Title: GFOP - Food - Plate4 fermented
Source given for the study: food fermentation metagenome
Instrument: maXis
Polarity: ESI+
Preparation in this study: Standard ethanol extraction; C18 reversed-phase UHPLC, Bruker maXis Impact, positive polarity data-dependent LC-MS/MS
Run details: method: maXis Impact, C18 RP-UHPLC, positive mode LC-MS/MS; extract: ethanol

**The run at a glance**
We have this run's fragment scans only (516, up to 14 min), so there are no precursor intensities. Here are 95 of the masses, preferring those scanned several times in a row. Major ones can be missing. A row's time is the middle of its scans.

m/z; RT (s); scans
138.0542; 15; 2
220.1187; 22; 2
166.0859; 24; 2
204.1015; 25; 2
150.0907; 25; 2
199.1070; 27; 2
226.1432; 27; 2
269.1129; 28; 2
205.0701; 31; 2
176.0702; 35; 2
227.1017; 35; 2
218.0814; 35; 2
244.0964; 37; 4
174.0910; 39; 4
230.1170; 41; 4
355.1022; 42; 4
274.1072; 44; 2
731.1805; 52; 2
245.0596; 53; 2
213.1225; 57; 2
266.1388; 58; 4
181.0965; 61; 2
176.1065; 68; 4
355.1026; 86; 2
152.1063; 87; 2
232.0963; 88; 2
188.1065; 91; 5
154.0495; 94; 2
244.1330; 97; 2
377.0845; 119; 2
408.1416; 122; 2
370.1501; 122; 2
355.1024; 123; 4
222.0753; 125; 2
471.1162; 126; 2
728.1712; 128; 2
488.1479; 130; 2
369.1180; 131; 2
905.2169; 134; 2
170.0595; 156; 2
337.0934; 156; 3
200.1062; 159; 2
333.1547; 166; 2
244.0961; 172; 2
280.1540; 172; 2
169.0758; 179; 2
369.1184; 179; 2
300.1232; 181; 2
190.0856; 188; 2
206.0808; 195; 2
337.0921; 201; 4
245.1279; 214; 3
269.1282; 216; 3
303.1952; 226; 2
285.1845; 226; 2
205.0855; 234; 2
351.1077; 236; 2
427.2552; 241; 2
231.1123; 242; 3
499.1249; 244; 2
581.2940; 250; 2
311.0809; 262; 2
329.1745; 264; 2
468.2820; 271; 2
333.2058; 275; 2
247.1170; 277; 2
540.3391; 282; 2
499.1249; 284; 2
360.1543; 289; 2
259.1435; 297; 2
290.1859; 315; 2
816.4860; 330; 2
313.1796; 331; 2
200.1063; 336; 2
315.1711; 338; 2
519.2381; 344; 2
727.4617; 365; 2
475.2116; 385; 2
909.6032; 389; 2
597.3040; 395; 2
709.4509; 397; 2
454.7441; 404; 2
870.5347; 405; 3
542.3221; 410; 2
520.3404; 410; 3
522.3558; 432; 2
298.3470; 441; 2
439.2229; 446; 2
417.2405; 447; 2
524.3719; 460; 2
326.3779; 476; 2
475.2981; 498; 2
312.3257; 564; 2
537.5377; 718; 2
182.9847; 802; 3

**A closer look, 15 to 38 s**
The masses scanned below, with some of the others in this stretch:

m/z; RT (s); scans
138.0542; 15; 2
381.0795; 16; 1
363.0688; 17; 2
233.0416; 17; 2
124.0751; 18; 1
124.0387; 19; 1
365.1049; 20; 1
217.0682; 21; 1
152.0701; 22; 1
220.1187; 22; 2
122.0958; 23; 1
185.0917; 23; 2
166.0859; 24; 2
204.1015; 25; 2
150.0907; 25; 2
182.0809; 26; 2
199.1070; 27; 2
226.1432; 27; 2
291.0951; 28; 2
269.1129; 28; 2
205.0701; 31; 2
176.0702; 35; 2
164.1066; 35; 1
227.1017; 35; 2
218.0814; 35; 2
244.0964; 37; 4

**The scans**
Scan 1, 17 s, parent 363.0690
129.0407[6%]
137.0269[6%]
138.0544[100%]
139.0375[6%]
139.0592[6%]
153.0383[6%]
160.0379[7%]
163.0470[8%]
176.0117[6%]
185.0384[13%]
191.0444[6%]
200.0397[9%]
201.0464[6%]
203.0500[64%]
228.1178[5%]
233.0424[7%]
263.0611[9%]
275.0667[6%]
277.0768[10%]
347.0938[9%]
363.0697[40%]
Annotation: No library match. Formula candidates: C11H16N4O8P+ 0.12.

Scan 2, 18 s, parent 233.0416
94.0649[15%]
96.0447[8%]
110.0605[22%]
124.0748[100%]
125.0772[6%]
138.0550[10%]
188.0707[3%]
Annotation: Best ion formula, uncertain: C10H10NaO5+. This ion alone may not settle the call. Some main peaks are unassigned, so the spectrum may be mixed.

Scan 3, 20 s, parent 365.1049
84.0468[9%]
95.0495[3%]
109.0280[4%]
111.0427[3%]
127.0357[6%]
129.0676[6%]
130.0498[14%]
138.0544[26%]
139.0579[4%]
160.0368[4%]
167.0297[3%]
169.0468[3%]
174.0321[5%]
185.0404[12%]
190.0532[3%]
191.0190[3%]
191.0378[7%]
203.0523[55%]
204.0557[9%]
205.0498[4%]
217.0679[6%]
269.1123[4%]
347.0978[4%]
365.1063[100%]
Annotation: C12H22NaO11+; most likely C12H22O11 as [M+Na]+. No structure assigned.
Fragment ions: 95.0495 C6H7O+; 109.0280 C6H5O2+; 111.0427 C6H7O2+; 127.0357 C4H8NaO3+; 167.0297 C6H8NaO4+; 169.0468 C6H10NaO4+; 185.0404 C6H10NaO5+; 191.0190 C6H7O7+; 203.0523 C6H12NaO6+; 205.0498 C11H9O4+; 217.0679 C7H14NaO6+; 365.1063 C12H22NaO11+ precursor

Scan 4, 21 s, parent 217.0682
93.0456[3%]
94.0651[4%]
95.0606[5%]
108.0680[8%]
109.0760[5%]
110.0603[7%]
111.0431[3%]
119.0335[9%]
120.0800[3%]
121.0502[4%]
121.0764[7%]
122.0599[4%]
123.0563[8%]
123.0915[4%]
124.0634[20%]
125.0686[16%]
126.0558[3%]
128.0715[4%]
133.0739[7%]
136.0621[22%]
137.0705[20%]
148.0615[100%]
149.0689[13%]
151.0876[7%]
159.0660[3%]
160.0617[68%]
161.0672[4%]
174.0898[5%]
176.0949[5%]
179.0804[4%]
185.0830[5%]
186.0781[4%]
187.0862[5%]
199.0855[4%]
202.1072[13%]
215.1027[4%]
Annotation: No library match. No confident formula. By mass alone: 110.0603 C6H8NO+, 109.0760 C6H9N2+.

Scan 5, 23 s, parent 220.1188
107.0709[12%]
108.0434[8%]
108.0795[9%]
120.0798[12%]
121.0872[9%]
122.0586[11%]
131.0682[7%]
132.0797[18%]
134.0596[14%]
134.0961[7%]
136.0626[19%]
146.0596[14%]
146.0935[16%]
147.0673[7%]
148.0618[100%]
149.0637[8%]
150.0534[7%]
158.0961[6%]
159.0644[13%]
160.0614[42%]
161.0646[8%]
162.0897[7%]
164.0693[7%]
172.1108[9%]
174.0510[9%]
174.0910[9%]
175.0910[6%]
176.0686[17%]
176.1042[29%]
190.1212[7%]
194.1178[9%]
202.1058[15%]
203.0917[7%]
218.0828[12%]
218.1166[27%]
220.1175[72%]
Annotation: Best ion formula, uncertain: C10H14N5O+.
Fragment ions: 108.0434 C6H6NO+; 108.0795 C7H10N+; 120.0798 C8H10N+; 134.0596 C8H8NO+; 136.0626 C7H8N2O+•; 148.0618 C6H6N5+; 160.0614 C7H6N5+; 176.0686 C8H8N4O+•; 176.1042 C9H12N4+•; 203.0917 C10H11N4O+; 220.1175 C10H14N5O+ precursor
Candidates for C10H13N5O [M+H]+, with the chance of each: Zeatin, CC(=CCNc1nc[nH]c2ncnc1-2)CO (0.36); something else (0.64)

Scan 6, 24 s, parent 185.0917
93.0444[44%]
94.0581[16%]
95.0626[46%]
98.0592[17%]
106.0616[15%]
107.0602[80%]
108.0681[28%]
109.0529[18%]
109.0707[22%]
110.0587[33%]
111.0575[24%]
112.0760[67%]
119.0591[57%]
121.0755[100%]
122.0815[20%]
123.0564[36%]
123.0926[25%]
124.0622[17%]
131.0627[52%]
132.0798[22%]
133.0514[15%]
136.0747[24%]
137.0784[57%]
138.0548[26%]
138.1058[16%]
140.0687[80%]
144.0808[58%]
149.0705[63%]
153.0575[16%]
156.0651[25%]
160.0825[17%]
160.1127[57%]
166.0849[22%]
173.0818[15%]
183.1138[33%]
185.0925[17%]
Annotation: C8H13N2O3+; most likely C8H12N2O3 as [M+H]+. No structure assigned.

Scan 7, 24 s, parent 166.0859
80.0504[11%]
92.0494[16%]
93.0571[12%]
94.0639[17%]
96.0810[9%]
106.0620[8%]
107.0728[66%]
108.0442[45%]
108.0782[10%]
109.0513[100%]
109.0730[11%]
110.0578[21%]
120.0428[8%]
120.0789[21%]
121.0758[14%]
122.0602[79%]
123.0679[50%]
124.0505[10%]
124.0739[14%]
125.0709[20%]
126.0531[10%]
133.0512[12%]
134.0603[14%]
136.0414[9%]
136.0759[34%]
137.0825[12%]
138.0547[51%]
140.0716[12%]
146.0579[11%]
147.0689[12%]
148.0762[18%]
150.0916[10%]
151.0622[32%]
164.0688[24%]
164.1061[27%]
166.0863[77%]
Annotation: C9H12NO2+; most likely C9H11NO2 as [M+H]+. No structure assigned.
Fragment ions: 80.0504 C5H6N+; 92.0494 C6H6N+; 93.0571 C6H7N+•; 94.0639 C6H8N+; 96.0810 C6H10N+; 107.0728 C7H9N+•; 108.0442 C6H6NO+; 109.0513 C6H7NO+•; 120.0428 C7H6NO+; 122.0602 C7H8NO+; 123.0679 C7H9NO+•; 133.0512 C8H7NO+•; 134.0603 C8H8NO+; 136.0759 C8H10NO+; 137.0825 C8H11NO+•; 138.0547 C7H8NO2+; 148.0762 C9H10NO+; 151.0622 C8H9NO2+•; 166.0863 C9H12NO2+ precursor

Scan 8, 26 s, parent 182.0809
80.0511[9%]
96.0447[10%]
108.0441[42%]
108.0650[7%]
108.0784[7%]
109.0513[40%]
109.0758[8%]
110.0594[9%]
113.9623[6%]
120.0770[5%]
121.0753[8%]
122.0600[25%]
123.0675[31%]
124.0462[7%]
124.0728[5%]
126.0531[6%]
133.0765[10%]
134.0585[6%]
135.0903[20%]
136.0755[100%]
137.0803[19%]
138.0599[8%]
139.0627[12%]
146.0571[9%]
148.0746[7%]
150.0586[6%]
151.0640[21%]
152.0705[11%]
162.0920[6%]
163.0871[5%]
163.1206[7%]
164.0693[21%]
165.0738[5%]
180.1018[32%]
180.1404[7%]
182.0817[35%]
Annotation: C9H12NO3+; most likely C9H11NO3 as [M+H]+. No structure assigned.
Fragment ions: 96.0447 C5H6NO+; 108.0441 C6H6NO+; 109.0513 C6H7NO+•; 110.0594 C6H8NO+; 122.0600 C7H8NO+; 123.0675 C7H9NO+•; 134.0585 C8H8NO+; 136.0755 C8H10NO+; 139.0627 C7H9NO2+•; 152.0705 C8H10NO2+; 164.0693 C9H10NO2+; 182.0817 C9H12NO3+ precursor

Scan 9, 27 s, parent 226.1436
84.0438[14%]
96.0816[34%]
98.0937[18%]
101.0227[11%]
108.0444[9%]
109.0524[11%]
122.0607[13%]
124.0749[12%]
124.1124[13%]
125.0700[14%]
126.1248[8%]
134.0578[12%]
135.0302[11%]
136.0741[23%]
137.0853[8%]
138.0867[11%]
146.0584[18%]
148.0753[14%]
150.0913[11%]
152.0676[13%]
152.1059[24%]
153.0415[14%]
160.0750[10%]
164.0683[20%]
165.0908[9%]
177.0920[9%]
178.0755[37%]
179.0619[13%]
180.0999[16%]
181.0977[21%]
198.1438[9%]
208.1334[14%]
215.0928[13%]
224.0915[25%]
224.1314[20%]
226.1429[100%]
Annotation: Best ion formula, uncertain: C12H20NO3+. This spectrum alone may not be enough to confirm it.

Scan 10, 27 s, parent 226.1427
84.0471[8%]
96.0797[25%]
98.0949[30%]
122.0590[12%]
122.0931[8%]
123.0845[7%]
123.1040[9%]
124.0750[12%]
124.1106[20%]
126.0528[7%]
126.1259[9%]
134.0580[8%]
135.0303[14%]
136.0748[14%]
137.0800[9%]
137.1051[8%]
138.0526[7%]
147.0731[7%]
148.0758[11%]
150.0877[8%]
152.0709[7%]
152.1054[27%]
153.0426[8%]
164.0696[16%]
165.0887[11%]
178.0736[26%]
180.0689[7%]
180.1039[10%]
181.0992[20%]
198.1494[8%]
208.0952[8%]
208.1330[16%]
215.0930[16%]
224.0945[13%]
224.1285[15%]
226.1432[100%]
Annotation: Best ion formula, uncertain: C12H20NO3+. This spectrum alone may not be enough to confirm it.

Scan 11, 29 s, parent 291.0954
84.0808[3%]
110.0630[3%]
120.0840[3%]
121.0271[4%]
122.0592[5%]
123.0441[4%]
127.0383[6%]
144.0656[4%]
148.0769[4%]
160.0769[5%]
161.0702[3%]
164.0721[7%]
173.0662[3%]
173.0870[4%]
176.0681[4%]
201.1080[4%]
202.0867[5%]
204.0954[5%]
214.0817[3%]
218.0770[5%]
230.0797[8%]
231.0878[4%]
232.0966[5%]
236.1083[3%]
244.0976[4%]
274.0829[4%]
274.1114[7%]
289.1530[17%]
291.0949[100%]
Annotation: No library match. No confident formula. By mass alone: 144.0656 C6H10NO3+, 123.0441 C7H7O2+, 84.0808 C5H10N+. Often a marker: 84.0808 (lysine or pipecolate immonium); isomers are possible.

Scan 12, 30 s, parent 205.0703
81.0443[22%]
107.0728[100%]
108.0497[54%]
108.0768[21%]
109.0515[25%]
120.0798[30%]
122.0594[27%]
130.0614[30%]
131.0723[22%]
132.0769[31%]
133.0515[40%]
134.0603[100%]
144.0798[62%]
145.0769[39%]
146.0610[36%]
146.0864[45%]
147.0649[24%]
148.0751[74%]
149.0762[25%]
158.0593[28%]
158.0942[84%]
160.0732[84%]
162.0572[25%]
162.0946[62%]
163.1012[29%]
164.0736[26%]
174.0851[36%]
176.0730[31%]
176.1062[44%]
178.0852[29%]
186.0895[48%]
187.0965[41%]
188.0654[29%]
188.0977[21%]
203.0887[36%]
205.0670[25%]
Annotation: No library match. No confident formula. By mass alone: 81.0443 C4H5N2+.

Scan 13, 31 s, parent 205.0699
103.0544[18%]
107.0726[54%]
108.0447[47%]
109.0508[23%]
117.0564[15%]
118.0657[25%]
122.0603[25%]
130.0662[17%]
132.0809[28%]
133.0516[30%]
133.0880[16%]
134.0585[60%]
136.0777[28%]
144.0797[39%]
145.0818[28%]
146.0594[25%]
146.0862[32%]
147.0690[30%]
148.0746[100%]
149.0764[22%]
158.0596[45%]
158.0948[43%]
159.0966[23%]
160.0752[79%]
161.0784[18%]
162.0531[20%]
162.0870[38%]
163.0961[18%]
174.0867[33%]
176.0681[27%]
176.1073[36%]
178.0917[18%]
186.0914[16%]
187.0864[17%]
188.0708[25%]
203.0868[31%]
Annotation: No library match. No confident formula. By mass alone: 108.0447 C6H6NO+, 103.0544 C8H7+.

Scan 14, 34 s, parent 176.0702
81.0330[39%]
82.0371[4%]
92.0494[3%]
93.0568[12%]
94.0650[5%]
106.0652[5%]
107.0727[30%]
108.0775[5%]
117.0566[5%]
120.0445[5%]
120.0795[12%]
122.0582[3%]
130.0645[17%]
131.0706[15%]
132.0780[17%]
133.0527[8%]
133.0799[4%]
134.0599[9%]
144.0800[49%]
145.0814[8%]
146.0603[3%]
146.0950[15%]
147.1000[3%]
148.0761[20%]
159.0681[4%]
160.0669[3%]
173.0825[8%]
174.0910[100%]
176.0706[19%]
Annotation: Best ion formula, uncertain: C10H10NO2+.

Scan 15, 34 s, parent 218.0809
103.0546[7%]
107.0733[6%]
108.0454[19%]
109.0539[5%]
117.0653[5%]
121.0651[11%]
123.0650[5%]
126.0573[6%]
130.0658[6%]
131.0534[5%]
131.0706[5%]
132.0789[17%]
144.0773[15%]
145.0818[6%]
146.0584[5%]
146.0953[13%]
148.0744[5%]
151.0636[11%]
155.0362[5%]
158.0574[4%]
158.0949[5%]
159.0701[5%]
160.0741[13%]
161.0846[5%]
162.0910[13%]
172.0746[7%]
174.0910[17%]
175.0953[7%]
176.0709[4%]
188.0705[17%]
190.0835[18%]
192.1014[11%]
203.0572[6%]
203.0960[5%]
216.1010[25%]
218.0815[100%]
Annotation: Best ion formula, uncertain: C12H12NO3+.

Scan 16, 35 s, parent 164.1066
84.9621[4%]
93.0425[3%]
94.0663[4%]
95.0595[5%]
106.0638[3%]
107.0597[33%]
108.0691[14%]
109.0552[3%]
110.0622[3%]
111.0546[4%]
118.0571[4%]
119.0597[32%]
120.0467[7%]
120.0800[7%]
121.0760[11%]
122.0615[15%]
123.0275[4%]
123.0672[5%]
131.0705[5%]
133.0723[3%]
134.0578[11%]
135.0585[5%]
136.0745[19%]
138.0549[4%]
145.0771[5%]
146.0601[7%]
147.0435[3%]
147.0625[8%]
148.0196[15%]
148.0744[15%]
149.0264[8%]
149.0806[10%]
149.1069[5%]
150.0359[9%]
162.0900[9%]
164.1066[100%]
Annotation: C10H14NO+; most likely C10H13NO as [M+H]+. No structure assigned.

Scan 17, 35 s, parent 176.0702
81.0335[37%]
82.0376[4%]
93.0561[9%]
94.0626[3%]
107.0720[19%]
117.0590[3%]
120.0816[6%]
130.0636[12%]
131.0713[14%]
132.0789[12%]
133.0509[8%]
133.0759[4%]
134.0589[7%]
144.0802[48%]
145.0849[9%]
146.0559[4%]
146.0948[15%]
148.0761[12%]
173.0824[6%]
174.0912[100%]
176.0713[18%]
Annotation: Best ion formula, uncertain: C10H10NO2+.

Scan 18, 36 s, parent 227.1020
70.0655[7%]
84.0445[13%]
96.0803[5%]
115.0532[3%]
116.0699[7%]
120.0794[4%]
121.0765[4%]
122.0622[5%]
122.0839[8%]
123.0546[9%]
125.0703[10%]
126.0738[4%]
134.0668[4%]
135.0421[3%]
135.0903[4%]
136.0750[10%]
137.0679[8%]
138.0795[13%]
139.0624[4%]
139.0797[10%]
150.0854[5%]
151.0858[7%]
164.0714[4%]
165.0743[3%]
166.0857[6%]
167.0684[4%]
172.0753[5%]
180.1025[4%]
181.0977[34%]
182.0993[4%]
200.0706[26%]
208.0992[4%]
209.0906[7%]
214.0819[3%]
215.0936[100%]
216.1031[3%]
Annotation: C10H15N2O4+; most likely C10H14N2O4 as [M+H]+. No structure assigned. Some main peaks are unassigned, so the spectrum may be mixed.

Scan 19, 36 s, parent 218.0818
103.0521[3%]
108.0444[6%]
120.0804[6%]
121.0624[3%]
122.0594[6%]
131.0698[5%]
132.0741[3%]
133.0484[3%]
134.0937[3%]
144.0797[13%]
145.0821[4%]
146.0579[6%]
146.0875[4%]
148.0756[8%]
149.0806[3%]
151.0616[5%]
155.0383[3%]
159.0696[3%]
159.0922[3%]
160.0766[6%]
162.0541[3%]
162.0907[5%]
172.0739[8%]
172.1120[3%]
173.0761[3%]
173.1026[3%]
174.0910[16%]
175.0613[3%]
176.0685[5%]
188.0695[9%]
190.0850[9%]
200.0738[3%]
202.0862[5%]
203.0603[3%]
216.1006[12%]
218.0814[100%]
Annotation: C12H12NO3+; most likely C12H11NO3 as [M+H]+. No structure assigned.

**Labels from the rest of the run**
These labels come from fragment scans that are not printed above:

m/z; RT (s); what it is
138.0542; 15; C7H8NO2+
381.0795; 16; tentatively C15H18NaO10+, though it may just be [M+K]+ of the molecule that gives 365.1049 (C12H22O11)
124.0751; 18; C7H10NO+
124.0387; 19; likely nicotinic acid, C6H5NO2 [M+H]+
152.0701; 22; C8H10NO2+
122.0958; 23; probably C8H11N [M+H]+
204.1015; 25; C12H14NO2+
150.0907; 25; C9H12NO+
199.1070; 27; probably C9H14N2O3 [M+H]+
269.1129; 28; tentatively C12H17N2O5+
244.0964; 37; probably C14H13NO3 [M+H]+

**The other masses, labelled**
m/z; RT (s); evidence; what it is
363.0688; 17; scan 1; unknown
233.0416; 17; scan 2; tentatively C10H10NaO5+ (the spectrum may be mixed)
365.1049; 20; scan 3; probably C12H22O11 [M+Na]+
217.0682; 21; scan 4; unknown
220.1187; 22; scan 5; tentatively C10H14N5O+
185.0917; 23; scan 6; probably C8H12N2O3 [M+H]+
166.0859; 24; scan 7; probably C9H11NO2 [M+H]+
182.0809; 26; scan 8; probably C9H11NO3 [M+H]+
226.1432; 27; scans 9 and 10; tentatively C12H20NO3+
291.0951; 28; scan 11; unknown
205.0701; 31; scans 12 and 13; unknown
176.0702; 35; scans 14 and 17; tentatively C10H10NO2+
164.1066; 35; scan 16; probably C10H13NO [M+H]+
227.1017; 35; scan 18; probably C10H14N2O4 [M+H]+ (the spectrum may be mixed)
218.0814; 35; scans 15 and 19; probably C12H11NO3 [M+H]+